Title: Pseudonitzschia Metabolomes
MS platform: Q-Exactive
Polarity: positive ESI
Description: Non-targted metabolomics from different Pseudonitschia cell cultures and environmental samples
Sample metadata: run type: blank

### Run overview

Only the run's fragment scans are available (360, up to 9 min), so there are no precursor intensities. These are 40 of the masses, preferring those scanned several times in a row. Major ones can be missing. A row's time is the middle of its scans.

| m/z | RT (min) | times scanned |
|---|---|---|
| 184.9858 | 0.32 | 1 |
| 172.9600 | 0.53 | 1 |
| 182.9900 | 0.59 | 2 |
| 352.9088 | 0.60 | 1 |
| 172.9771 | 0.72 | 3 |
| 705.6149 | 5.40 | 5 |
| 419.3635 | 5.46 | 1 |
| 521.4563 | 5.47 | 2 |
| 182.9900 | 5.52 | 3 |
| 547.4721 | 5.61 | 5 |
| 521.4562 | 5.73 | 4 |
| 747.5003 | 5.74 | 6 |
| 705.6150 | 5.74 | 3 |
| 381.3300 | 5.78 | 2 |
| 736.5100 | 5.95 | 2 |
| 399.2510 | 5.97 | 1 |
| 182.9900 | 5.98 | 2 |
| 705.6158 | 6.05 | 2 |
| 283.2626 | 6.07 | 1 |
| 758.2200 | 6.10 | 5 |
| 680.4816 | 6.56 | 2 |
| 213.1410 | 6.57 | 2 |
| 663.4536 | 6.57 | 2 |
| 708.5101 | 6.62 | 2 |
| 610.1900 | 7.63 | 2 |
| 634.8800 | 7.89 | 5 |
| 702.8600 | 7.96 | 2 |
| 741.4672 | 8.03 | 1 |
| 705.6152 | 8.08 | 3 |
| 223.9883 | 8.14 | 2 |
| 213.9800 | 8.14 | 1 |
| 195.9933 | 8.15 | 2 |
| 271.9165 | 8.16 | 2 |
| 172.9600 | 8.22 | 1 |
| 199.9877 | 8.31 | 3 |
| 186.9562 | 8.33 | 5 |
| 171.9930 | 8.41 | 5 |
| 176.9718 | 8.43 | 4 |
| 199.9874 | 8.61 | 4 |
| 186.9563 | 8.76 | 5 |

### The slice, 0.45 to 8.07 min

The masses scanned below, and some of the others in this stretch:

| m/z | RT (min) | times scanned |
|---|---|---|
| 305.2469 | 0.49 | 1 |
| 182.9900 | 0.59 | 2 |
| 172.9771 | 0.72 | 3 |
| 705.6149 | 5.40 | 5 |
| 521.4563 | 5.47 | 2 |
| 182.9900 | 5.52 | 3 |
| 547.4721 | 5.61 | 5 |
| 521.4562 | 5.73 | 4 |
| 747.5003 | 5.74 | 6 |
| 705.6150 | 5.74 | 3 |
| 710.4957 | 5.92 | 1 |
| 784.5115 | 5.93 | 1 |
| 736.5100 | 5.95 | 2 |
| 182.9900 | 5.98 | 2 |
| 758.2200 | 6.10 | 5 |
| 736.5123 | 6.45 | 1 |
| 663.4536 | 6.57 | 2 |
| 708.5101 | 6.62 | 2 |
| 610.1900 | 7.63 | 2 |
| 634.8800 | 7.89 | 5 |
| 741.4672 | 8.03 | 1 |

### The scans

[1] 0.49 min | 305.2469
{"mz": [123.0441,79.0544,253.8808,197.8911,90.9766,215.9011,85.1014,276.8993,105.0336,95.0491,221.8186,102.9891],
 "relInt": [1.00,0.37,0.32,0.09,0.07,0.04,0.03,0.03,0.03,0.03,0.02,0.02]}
Likely formula C20H32O2 ([M+H]+, ion C20H33O2+). Confidence 0.95.
Chance of each structure for C20H32O2 [M+H]+:
- tridecyl benzoate, CCCCCCCCCCCCCOC(=O)c1ccccc1, p=0.29
- 11-methyldodecyl benzoate, CC(C)CCCCCCCCCCOC(=O)c1ccccc1, p=0.15
- 3-methyldodecyl benzoate, CCCCCCCCCC(C)CCOC(=O)c1ccccc1, p=0.08
- [(2R)-tridecan-2-yl] benzoate, CCCCCCCCCCCC(C)OC(=O)c1ccccc1, p=0.05
- 3-butylnonyl benzoate, CCCCCCC(CCCC)CCOC(=O)c1ccccc1, p=0.04
- none of these, p=0.39

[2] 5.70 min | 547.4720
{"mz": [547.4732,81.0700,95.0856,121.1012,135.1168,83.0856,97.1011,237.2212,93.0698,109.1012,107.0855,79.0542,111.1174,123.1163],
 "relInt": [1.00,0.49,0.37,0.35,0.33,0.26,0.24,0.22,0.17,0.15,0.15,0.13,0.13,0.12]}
Composition C35H63O4+; not identified further. Confidence 0.99. Class: Glycerolipids.

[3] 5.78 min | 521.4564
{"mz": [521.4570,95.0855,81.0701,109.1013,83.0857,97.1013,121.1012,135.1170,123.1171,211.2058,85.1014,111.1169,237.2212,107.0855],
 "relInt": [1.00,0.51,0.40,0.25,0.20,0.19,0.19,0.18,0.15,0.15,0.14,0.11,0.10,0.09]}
Composition C33H61O4+; not identified further. Confidence 1.00. Class: Glycerolipids.

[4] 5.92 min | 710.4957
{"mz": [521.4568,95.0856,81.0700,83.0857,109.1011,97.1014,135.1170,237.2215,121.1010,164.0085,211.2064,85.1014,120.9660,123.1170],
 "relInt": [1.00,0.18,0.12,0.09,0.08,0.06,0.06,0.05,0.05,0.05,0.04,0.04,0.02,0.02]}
PG 30:1, C36H69O10P, [M+NH4]+; phosphatidylglycerol (or its isomer BMP) by its class-specific fragments. Only the total of carbons and double bonds is known.

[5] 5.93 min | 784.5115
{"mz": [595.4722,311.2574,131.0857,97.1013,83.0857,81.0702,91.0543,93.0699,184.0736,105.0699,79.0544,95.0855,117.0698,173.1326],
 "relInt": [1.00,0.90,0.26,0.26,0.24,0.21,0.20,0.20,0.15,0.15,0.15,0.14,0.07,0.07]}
phosphatidylglycerol (or its isomer BMP); PG 36:6; C42H71O10P; [M+NH4]+.

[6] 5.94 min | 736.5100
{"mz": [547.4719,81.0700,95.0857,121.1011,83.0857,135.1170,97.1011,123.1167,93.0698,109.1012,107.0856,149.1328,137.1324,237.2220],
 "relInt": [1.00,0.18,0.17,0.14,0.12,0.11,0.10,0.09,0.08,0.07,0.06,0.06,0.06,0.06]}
Fragments are those of a phosphatidylglycerol (or its isomer BMP). Mass fits PG 32:2, C38H71O10P, as [M+NH4]+.

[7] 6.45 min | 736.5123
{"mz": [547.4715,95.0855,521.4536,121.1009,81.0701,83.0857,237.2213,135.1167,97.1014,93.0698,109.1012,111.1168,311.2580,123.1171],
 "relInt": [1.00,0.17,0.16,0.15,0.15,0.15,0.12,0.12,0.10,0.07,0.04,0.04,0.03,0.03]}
phosphatidylglycerol (or its isomer BMP); PG 32:2; C38H71O10P; [M+NH4]+.

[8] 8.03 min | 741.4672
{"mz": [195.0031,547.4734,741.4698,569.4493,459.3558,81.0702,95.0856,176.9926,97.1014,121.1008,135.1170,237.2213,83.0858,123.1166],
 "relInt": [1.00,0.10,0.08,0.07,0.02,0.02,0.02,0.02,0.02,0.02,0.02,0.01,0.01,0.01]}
Likely formula C38H71O10P ([M+Na]+, ion C38H71NaO10P+). Confidence 0.97. Class: Glycerophospholipids.

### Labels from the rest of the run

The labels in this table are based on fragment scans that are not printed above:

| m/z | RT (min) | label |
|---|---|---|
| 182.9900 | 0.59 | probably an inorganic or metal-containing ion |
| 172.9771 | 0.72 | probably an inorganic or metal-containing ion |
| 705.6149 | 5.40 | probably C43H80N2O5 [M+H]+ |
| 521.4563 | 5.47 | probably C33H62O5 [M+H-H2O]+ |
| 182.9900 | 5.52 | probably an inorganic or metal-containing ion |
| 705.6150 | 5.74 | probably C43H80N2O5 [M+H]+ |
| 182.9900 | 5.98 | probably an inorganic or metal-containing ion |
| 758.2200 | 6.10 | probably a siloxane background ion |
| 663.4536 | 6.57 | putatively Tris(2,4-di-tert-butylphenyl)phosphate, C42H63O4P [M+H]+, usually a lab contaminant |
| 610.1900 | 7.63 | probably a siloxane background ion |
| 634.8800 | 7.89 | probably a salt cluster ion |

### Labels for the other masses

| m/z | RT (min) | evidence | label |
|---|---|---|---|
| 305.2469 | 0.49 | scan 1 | probably C20H32O2 [M+H]+ |
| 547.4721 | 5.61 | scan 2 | C35H63O4+ |
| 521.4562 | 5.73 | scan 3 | C33H61O4+ |
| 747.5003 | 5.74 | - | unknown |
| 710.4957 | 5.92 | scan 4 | PG 30:1 or its isomer BMP, C36H69O10P [M+NH4]+ |
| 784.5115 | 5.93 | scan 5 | PG 36:6 or its isomer BMP, C42H71O10P [M+NH4]+ |
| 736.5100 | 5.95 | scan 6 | PG 32:2 or its isomer BMP, C38H71O10P [M+NH4]+ |
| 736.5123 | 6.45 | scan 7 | PG 32:2 or its isomer BMP, C38H71O10P [M+NH4]+ |
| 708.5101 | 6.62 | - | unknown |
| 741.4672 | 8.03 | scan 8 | probably C38H71O10P [M+Na]+ |